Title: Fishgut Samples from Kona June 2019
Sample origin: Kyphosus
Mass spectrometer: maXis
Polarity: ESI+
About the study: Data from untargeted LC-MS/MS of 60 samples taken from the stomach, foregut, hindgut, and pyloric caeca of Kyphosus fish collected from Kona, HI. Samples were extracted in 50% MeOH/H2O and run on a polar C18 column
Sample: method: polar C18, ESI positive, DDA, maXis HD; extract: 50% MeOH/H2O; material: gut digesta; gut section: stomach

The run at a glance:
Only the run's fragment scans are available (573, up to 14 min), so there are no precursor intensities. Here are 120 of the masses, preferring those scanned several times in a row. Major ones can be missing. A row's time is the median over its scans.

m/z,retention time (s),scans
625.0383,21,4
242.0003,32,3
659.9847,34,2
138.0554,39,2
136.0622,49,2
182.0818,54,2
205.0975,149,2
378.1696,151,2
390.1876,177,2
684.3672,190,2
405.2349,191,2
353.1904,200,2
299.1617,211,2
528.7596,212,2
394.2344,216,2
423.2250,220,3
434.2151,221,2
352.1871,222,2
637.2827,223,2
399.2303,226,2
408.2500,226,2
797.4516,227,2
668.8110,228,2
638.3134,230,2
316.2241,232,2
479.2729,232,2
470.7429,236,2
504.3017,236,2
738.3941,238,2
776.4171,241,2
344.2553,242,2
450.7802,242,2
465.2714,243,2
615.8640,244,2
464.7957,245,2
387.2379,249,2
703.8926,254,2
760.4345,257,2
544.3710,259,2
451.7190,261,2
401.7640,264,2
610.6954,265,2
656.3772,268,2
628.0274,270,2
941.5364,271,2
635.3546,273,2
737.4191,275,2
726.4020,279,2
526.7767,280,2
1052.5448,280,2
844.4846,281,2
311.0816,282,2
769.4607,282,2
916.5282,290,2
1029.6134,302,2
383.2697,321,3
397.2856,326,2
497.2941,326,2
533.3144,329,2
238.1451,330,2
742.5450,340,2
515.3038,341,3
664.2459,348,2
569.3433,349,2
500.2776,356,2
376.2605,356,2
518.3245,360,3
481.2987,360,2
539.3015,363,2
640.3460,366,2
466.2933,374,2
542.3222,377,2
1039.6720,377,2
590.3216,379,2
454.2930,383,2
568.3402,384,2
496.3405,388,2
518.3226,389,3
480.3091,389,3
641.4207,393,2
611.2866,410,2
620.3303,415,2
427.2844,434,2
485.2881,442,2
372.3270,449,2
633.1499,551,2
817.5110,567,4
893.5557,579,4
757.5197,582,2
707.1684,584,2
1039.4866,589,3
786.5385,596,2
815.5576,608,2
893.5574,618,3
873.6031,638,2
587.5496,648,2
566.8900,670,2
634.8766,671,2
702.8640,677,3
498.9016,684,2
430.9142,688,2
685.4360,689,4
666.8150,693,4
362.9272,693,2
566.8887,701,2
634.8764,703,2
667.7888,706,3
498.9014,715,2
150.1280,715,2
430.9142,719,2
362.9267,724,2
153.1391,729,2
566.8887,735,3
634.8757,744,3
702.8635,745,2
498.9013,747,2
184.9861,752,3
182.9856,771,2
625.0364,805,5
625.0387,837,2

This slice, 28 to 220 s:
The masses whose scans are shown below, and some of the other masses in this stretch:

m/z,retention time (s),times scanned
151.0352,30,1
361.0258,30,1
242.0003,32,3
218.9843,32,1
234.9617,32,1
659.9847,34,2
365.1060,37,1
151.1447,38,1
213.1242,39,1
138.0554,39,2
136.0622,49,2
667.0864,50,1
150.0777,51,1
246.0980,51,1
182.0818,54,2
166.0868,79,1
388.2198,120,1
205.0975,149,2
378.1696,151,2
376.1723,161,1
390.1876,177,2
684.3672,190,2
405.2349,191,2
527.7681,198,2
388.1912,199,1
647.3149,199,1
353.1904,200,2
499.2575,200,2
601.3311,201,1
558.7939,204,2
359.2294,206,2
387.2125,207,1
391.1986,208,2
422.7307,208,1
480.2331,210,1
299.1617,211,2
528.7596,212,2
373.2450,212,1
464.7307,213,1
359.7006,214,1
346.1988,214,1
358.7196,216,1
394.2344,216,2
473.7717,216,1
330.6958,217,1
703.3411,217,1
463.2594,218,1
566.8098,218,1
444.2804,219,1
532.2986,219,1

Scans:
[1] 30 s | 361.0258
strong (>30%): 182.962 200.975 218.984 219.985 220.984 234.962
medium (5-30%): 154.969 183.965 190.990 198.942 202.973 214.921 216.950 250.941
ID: Reads as inorganic or metal-containing ion. Estimated probability 0.80.

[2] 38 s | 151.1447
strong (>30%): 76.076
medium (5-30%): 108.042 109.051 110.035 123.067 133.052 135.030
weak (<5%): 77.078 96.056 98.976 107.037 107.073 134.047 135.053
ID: Possibly a dimer of the ion at 76.076. Low-mass fragments fit 76.076 C3H10NO+.

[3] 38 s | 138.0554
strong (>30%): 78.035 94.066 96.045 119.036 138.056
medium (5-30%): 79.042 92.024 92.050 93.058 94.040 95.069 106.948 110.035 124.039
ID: Composition C7H8NO2+; not identified further. Estimated probability 1.00. Class: Pyridines and derivatives.
Assigned peaks: m/z 78.035 C5H4N+ loss of C2H4O2; m/z 79.042 C5H5N+•; m/z 92.050 C6H6N+ loss of CH2O2; m/z 93.058 C6H7N+•; m/z 94.066 C6H8N+ loss of CO2; m/z 96.045 C5H6NO+ loss of C2H2O; m/z 124.039 C6H6NO2+ loss of CH2; m/z 138.056 C7H8NO2+ precursor

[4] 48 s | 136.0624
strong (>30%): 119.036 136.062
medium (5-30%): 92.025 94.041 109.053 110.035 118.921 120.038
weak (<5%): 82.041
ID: Neutral formula C5H5N5 ([M+H]+); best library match Adenine, SMILES Nc1ncnc2[nH]cnc12. Belongs to Organoheterocyclic compounds / Imidazopyrimidines.
Assigned peaks: m/z 82.041 C3H4N3+ loss of C2H2N2; m/z 92.025 C4H2N3+ loss of CH4N2; m/z 94.041 C4H4N3+ loss of CH2N2; m/z 119.036 C5H3N4+ loss of NH3; m/z 136.062 C5H6N5+ precursor

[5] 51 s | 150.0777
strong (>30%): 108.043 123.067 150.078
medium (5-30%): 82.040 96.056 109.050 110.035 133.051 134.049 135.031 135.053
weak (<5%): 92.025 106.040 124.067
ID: [M+H]+ of 3-methyladenine (C6H7N5); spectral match. Cn1cnc(N)c2ncnc1-2 Could also be Cn1cnc(=N)c2[nH]cnc21. Class: Organoheterocyclic compounds > Imidazopyrimidines.
Assigned peaks: m/z 82.040 C3H4N3+ loss of C3H4N2; m/z 92.025 C4H2N3+ loss of C2H6N2; m/z 96.056 C4H6N3+ loss of C2H2N2; m/z 106.040 C5H4N3+ loss of CH4N2; m/z 108.043 C4H4N4+•; m/z 123.067 C5H7N4+ loss of HCN; m/z 133.051 C6H5N4+ loss of NH3; m/z 150.078 C6H8N5+ precursor

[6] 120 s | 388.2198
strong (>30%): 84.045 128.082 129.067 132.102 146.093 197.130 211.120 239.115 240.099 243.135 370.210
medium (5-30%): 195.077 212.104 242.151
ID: Likely formula C16H29N5O6 ([M+H]+, ion C16H30N5O6+). Estimated probability 0.99.
Candidates for C16H29N5O6 [M+H]+, with the chance of each: Gln-Gln-Leu, CC(C)CC(NC(=O)C(CCC(N)=O)NC(=O)C(N)CCC(N)=O)C(=O)O 0.28; Gln-Gln-Ile, CCC(C)C(NC(=O)C(CCC(N)=O)NC(=O)C(N)CCC(N)=O)C(=O)O 0.15; other 0.57
Assigned peaks: m/z 84.045 C4H6NO+; m/z 128.082 C5H10N3O+; m/z 129.067 C5H9N2O2+; m/z 132.102 C6H14NO2+; m/z 146.093 C5H12N3O2+; m/z 195.077 C9H11N2O3+ loss of C7H19N3O3; m/z 197.130 C10H17N2O2+ loss of C6H13N3O4; m/z 211.120 C9H15N4O2+ loss of C7H15NO4; m/z 212.104 C9H14N3O3+ loss of C7H16N2O3; m/z 239.115 C10H15N4O3+ loss of C6H15NO3; m/z 240.099 C10H14N3O4+ loss of C6H16N2O2; m/z 242.151 C11H20N3O3+ loss of C5H10N2O3; m/z 243.135 C11H19N2O4+ loss of C5H11N3O2; m/z 370.210 C16H28N5O5+ loss of H2O

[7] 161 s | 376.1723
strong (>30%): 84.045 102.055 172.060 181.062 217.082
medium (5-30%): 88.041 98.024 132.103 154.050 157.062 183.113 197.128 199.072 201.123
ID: Likely formula C15H25N3O8 ([M+H]+, ion C15H26N3O8+). Estimated probability 0.96. Class: Polypeptides.
Candidates for C15H25N3O8 [M+H]+, with the chance of each: Asp-Glu-Leu, CC(C)CC(NC(=O)C(CCC(=O)O)NC(=O)C(N)CC(=O)O)C(=O)O 0.10; Asp-Glu-Ile, CCC(C)C(NC(=O)C(CCC(=O)O)NC(=O)C(N)CC(=O)O)C(=O)O 0.07; Glu-Asp-Ile, CCC(C)C(NC(=O)C(CC(=O)O)NC(=O)C(N)CCC(=O)O)C(=O)O 0.04; other 0.79
Assigned peaks: m/z 84.045 C4H6NO+; m/z 98.024 C4H4NO2+; m/z 102.055 C4H8NO2+; m/z 132.103 C6H14NO2+; m/z 154.050 C7H8NO3+; m/z 157.062 C6H9N2O3+; m/z 181.062 C8H9N2O3+ loss of C7H17NO5; m/z 183.113 C9H15N2O2+ loss of C6H11NO6; m/z 199.072 C8H11N2O4+ loss of C7H15NO4; m/z 217.082 C8H13N2O5+ loss of C7H13NO3

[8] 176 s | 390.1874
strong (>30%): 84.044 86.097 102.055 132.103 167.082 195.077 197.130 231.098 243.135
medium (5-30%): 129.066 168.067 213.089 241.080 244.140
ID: Tentatively Glu-Glu-Ile, CCC(C)C(NC(=O)C(CCC(=O)O)NC(=O)C(N)CCC(=O)O)C(=O)O or a related isomer (C16H27N3O8, [M+H]+). Estimated probability 0.52.
Assigned peaks: m/z 84.044 C4H6NO+; m/z 86.097 C5H12N+; m/z 102.055 C4H8NO2+; m/z 129.066 C5H9N2O2+; m/z 132.103 C6H14NO2+; m/z 167.082 C8H11N2O2+; m/z 195.077 C9H11N2O3+ loss of C7H17NO5; m/z 197.130 C10H17N2O2+ loss of C6H11NO6; m/z 213.089 C9H13N2O4+ loss of C7H15NO4; m/z 231.098 C9H15N2O5+ loss of C7H13NO3; m/z 243.135 C11H19N2O4+ loss of C5H9NO4

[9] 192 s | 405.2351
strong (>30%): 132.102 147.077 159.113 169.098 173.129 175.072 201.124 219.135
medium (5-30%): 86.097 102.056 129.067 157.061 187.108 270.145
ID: Likely formula C17H32N4O7 ([M+H]+, ion C17H33N4O7+). Estimated probability 0.95. Class: Polypeptides.
Candidates for C17H32N4O7 [M+H]+, with the chance of each: CC(C)CC(NC(=O)C(CO)NC(=O)C(CO)NC(=O)C(N)C(C)C)C(=O)O (in silico) 0.09; CCC(C)C(NC(=O)C(CO)NC(=O)C(CO)NC(=O)C(N)C(C)C)C(=O)O (in silico) 0.06; other 0.85
Assigned peaks: m/z 86.097 C5H12N+; m/z 102.056 C4H8NO2+; m/z 129.067 C5H9N2O2+; m/z 132.102 C6H14NO2+; m/z 147.077 C5H11N2O3+; m/z 157.061 C6H9N2O3+; m/z 159.113 C7H15N2O2+; m/z 169.098 C8H13N2O2+; m/z 173.129 C8H17N2O2+; m/z 175.072 C6H11N2O4+; m/z 187.108 C8H15N2O3+; m/z 201.124 C9H17N2O3+; m/z 219.135 C9H19N2O4+ loss of C8H14N2O3; m/z 270.145 C12H20N3O4+ loss of C5H13NO3

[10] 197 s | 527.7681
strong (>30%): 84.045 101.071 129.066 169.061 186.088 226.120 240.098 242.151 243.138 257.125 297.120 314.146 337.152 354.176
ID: Low-mass fragments fit 169.061 C7H9N2O3+, 129.066 C5H9N2O2+, 101.071 C4H9N2O+, 84.045 C4H6NO+. Often a marker: 84.045 (glutamate or glutamine fragment); isomers are possible.

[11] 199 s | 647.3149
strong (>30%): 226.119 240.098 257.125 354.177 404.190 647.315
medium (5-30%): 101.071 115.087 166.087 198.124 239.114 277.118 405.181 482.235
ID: Likely formula C29H42N8O9 ([M+H]+, ion C29H43N8O9+). Estimated probability 0.99. Class: Polypeptides.
Candidates for C29H42N8O9 [M+H]+, with the chance of each: NC(=O)CCC(NC(=O)C(CCC(N)=O)NC(=O)C(CCC(N)=O)NC(=O)C1CCCN1)C(=O)NC(Cc1ccccc1)C(=O)O (in silico) 0.23; NC(=O)CCC(N)C(=O)NC(CCC(N)=O)C(=O)NC(CCC(N)=O)C(=O)NC(Cc1ccccc1)C(=O)N1CCCC1C(=O)O 0.04; other 0.73
Assigned peaks: m/z 101.071 C4H9N2O+; m/z 115.087 C5H11N2O+; m/z 166.087 C9H12NO2+; m/z 198.124 C9H16N3O2+; m/z 226.119 C10H16N3O3+; m/z 240.098 C10H14N3O4+; m/z 277.118 C14H17N2O4+; m/z 354.177 C14H28NO9+; m/z 404.190 C14H26N7O7+; m/z 405.181 C24H25N2O4+; m/z 482.235 C20H32N7O7+ loss of C9H11NO2; m/z 647.315 C29H43N8O9+ precursor

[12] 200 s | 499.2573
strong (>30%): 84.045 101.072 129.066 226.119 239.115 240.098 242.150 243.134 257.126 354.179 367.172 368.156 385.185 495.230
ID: Low-mass fragments fit 129.066 C5H9N2O2+, 101.072 C4H9N2O+, 84.045 C4H6NO+. Often a marker: 84.045 (glutamate or glutamine fragment); isomers are possible.

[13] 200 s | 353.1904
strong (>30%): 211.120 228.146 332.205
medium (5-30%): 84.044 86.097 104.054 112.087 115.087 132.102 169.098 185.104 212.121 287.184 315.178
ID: Low-mass fragments fit 115.087 C5H11N2O+, 112.087 C5H10N3+, 86.097 C5H12N+, 84.044 C4H6NO+. Often a marker: 86.097 (leucine or isoleucine immonium), 84.044 (glutamate or glutamine fragment); isomers are possible.

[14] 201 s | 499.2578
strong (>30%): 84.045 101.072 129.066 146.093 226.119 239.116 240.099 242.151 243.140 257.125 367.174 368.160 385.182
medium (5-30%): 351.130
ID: Low-mass fragments fit 146.093 C5H12N3O2+, 129.066 C5H9N2O2+, 101.072 C4H9N2O+, 84.045 C4H6NO+. Often a marker: 84.045 (glutamate or glutamine fragment); isomers are possible.

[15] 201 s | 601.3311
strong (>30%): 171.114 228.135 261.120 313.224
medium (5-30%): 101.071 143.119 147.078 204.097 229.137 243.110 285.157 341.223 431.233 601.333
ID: Likely formula C25H44N8O9 ([M+H]+, ion C25H45N8O9+). Estimated probability 0.94. Class: Polypeptides.
Assigned peaks: m/z 101.071 C4H9N2O+; m/z 143.119 C7H15N2O+; m/z 147.078 C5H11N2O3+; m/z 171.114 C8H15N2O2+; m/z 228.135 C10H18N3O3+; m/z 261.120 C9H17N4O5+; m/z 313.224 C15H29N4O3+; m/z 341.223 C21H29N2O2+; m/z 601.333 C25H45N8O9+ precursor

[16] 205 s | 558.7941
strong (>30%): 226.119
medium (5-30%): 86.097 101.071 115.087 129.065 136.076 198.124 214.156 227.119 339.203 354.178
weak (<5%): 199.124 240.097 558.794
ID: Low-mass fragments fit 136.076 C8H10NO+, 115.087 C5H11N2O+, 101.071 C4H9N2O+, 86.097 C5H12N+.

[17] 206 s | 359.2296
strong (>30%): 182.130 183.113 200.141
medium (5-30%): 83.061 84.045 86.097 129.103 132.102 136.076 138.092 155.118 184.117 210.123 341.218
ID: Tentatively Gln-Val-Leu, CC(C)CC(NC(=O)C(NC(=O)C(N)CCC(N)=O)C(C)C)C(=O)O or a related isomer (C16H30N4O5, [M+H]+). Estimated probability 0.52.
Candidates for C16H30N4O5 [M+H]+, with the chance of each: Gln-Val-Leu, CC(C)CC(NC(=O)C(NC(=O)C(N)CCC(N)=O)C(C)C)C(=O)O 0.37; Gln-Val-Ile, CCC(C)C(NC(=O)C(NC(=O)C(N)CCC(N)=O)C(C)C)C(=O)O 0.11; other 0.52
Assigned peaks: m/z 83.061 C4H7N2+; m/z 84.045 C4H6NO+; m/z 86.097 C5H12N+; m/z 129.103 C6H13N2O+; m/z 132.102 C6H14NO2+; m/z 136.076 C8H10NO+; m/z 138.092 C8H12NO+; m/z 155.118 C8H15N2O+; m/z 182.130 C9H16N3O+ loss of C7H15NO4; m/z 183.113 C9H15N2O2+ loss of C7H16N2O3; m/z 200.141 C9H18N3O2+ loss of C7H13NO3; m/z 341.218 C16H29N4O4+ loss of H2O

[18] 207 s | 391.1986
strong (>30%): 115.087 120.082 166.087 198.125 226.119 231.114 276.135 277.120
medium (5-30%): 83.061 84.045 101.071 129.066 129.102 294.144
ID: Tentatively Pro-Gln-Phe, NC(=O)CCC(NC(=O)C1CCCN1)C(=O)NC(Cc1ccccc1)C(=O)O or a related isomer (C19H26N4O5, [M+H]+). Estimated probability 0.66.
Assigned peaks: m/z 83.061 C4H7N2+; m/z 84.045 C4H6NO+; m/z 101.071 C4H9N2O+; m/z 115.087 C5H11N2O+; m/z 120.082 C8H10N+; m/z 129.066 C5H9N2O2+; m/z 129.102 C6H13N2O+; m/z 166.087 C9H12NO2+; m/z 198.125 C9H16N3O2+ loss of C10H11NO3; m/z 226.119 C10H16N3O3+ loss of C9H11NO2; m/z 231.114 C13H15N2O2+ loss of C6H12N2O3; m/z 276.135 C14H18N3O3+ loss of C5H9NO2; m/z 277.120 C14H17N2O4+ loss of C5H10N2O

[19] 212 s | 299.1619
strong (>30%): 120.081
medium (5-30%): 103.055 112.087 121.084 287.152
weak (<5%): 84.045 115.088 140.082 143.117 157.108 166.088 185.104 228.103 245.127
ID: Low-mass fragments fit 120.081 C8H10N+, 112.087 C5H10N3+, 103.055 C8H7+. Often a marker: 120.081 (phenylalanine immonium); isomers are possible. Ranked ion formulas (unconfirmed): C15H19N6O+, score 0.20.

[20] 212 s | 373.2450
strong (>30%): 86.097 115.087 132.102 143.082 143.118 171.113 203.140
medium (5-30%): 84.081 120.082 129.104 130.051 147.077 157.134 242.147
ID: Likely formula C17H32N4O5 ([M+H]+, ion C17H33N4O5+). Estimated probability 0.98. Class: Polypeptides.
Assigned peaks: m/z 84.081 C5H10N+; m/z 86.097 C5H12N+; m/z 115.087 C5H11N2O+; m/z 120.082 C8H10N+; m/z 132.102 C6H14NO2+; m/z 143.082 C6H11N2O2+; m/z 143.118 C7H15N2O+; m/z 147.077 C5H11N2O3+; m/z 157.134 C8H17N2O+; m/z 171.113 C8H15N2O2+; m/z 203.140 C9H19N2O3+ loss of C8H14N2O2

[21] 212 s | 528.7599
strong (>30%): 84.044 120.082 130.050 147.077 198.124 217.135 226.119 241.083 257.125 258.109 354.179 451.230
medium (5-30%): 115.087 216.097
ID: Low-mass fragments fit 147.077 C5H11N2O3+, 130.050 C5H8NO3+, 120.082 C8H10N+, 115.087 C5H11N2O+, 84.044 C4H6NO+. Often a marker: 120.082 (phenylalanine immonium), 84.044 (glutamate or glutamine fragment); isomers are possible.

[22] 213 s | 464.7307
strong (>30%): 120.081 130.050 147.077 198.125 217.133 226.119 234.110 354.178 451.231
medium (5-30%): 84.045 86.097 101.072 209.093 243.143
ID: Low-mass fragments fit 147.077 C5H11N2O3+, 130.050 C5H8NO3+, 120.081 C8H10N+, 101.072 C4H9N2O+, 86.097 C5H12N+, 84.045 C4H6NO+. Often a marker: 120.081 (phenylalanine immonium), 86.097 (leucine or isoleucine immonium), 84.045 (glutamate or glutamine fragment); isomers are possible.

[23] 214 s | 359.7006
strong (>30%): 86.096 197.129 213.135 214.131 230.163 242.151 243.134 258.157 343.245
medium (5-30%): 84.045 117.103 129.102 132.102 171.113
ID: Low-mass fragments fit 117.103 C5H13N2O+, 86.096 C5H12N+, 84.045 C4H6NO+. Often a marker: 86.096 (leucine or isoleucine immonium), 84.045 (glutamate or glutamine fragment); isomers are possible.

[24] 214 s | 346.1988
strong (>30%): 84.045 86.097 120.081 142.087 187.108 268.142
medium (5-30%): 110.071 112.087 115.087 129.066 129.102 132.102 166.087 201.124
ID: Likely formula C15H27N3O6 ([M+H]+, ion C15H28N3O6+). This scan alone may not settle the call. Estimated probability 0.86.
Assigned peaks: m/z 84.045 C4H6NO+; m/z 86.097 C5H12N+; m/z 110.071 C5H8N3+; m/z 112.087 C5H10N3+; m/z 115.087 C5H11N2O+; m/z 120.081 C8H10N+; m/z 129.066 C5H9N2O2+; m/z 129.102 C6H13N2O+; m/z 132.102 C6H14NO2+; m/z 142.087 C7H12NO2+; m/z 166.087 C9H12NO2+ loss of C6H16N2O4; m/z 187.108 C8H15N2O3+ loss of C7H13NO3; m/z 201.124 C9H17N2O3+ loss of C6H11NO3; m/z 268.142 C13H20N2O4+•

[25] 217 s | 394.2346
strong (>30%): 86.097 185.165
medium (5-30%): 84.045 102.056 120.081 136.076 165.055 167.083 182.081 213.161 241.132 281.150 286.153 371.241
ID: Tentatively Val-Ile-Tyr, CCC(C)C(NC(=O)C(N)C(C)C)C(=O)NC(Cc1ccc(O)cc1)C(=O)O or a related isomer (C20H31N3O5, [M+H]+). Estimated probability 0.51. Class: Polypeptides.
Assigned peaks: m/z 84.045 C4H6NO+; m/z 86.097 C5H12N+; m/z 102.056 C4H8NO2+; m/z 120.081 C8H10N+; m/z 136.076 C8H10NO+; m/z 165.055 C9H9O3+; m/z 182.081 C9H12NO3+; m/z 185.165 C10H21N2O+; m/z 213.161 C11H21N2O2+ loss of C9H11NO3; m/z 241.132 C12H19NO4+•; m/z 281.150 C14H21N2O4+ loss of C6H11NO; m/z 286.153 C13H22N2O5+•

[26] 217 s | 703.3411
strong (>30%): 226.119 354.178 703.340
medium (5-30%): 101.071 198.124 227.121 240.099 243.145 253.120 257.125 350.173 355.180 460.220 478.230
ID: Likely formula C32H46N8O10 ([M+H]+, ion C32H47N8O10+). Estimated probability 0.95.
Candidates for C32H46N8O10 [M+H]+, with the chance of each: NC(=O)CCC(NC(=O)C1CCCN1)C(=O)NC(CCC(N)=O)C(=O)N1CCCC1C(=O)NC(CO)C(=O)NC(Cc1ccccc1)C(=O)O (in silico) 0.13; other 0.87
Assigned peaks: m/z 101.071 C4H9N2O+; m/z 198.124 C9H16N3O2+; m/z 226.119 C10H16N3O3+; m/z 243.145 C10H19N4O3+; m/z 478.230 C22H32N5O7+; m/z 703.340 C32H47N8O10+ precursor

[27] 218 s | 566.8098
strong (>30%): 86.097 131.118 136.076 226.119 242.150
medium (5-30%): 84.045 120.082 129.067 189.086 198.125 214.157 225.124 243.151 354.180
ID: Low-mass fragments fit 120.082 C8H10N+, 86.097 C5H12N+, 84.045 C4H6NO+. Often a marker: 120.082 (phenylalanine immonium), 86.097 (leucine or isoleucine immonium); isomers are possible.

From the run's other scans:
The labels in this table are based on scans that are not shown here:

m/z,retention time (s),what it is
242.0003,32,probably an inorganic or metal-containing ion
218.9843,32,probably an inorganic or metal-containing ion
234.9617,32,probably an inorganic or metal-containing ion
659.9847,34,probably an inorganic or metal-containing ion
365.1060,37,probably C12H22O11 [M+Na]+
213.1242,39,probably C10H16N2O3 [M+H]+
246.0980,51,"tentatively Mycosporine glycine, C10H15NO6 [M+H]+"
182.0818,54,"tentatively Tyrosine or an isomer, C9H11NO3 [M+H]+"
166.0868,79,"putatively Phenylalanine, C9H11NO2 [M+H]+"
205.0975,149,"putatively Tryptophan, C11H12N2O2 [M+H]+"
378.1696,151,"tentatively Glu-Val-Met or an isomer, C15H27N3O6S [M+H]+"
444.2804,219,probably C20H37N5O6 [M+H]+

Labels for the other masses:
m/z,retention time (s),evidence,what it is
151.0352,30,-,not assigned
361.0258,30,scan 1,probably an inorganic or metal-containing ion
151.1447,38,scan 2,not assigned
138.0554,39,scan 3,C7H8NO2+
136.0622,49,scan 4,"putatively Adenine, C5H5N5 [M+H]+"
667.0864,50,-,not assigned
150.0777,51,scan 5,"putatively 3-methyladenine or an isomer, C6H7N5 [M+H]+"
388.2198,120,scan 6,probably C16H29N5O6 [M+H]+
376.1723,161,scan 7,probably C15H25N3O8 [M+H]+
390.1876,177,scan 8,"tentatively Glu-Glu-Ile or an isomer, C16H27N3O8 [M+H]+"
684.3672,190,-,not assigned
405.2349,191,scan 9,probably C17H32N4O7 [M+H]+
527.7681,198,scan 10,not assigned
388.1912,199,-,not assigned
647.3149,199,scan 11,probably C29H42N8O9 [M+H]+
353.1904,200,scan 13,not assigned
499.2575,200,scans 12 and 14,not assigned
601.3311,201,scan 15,probably C25H44N8O9 [M+H]+
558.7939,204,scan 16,not assigned
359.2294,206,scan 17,"tentatively Gln-Val-Leu or an isomer, C16H30N4O5 [M+H]+"
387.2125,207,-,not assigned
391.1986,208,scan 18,"tentatively Pro-Gln-Phe or an isomer, C19H26N4O5 [M+H]+"
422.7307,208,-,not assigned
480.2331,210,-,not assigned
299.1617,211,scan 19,not assigned
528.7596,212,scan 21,not assigned
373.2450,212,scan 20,probably C17H32N4O5 [M+H]+
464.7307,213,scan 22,not assigned
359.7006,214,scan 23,not assigned
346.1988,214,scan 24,probably C15H27N3O6 [M+H]+
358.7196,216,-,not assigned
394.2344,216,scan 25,"tentatively Val-Ile-Tyr or an isomer, C20H31N3O5 [M+H]+"
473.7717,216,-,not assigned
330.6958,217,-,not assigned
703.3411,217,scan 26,probably C32H46N8O10 [M+H]+
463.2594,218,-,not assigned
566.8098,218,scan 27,not assigned
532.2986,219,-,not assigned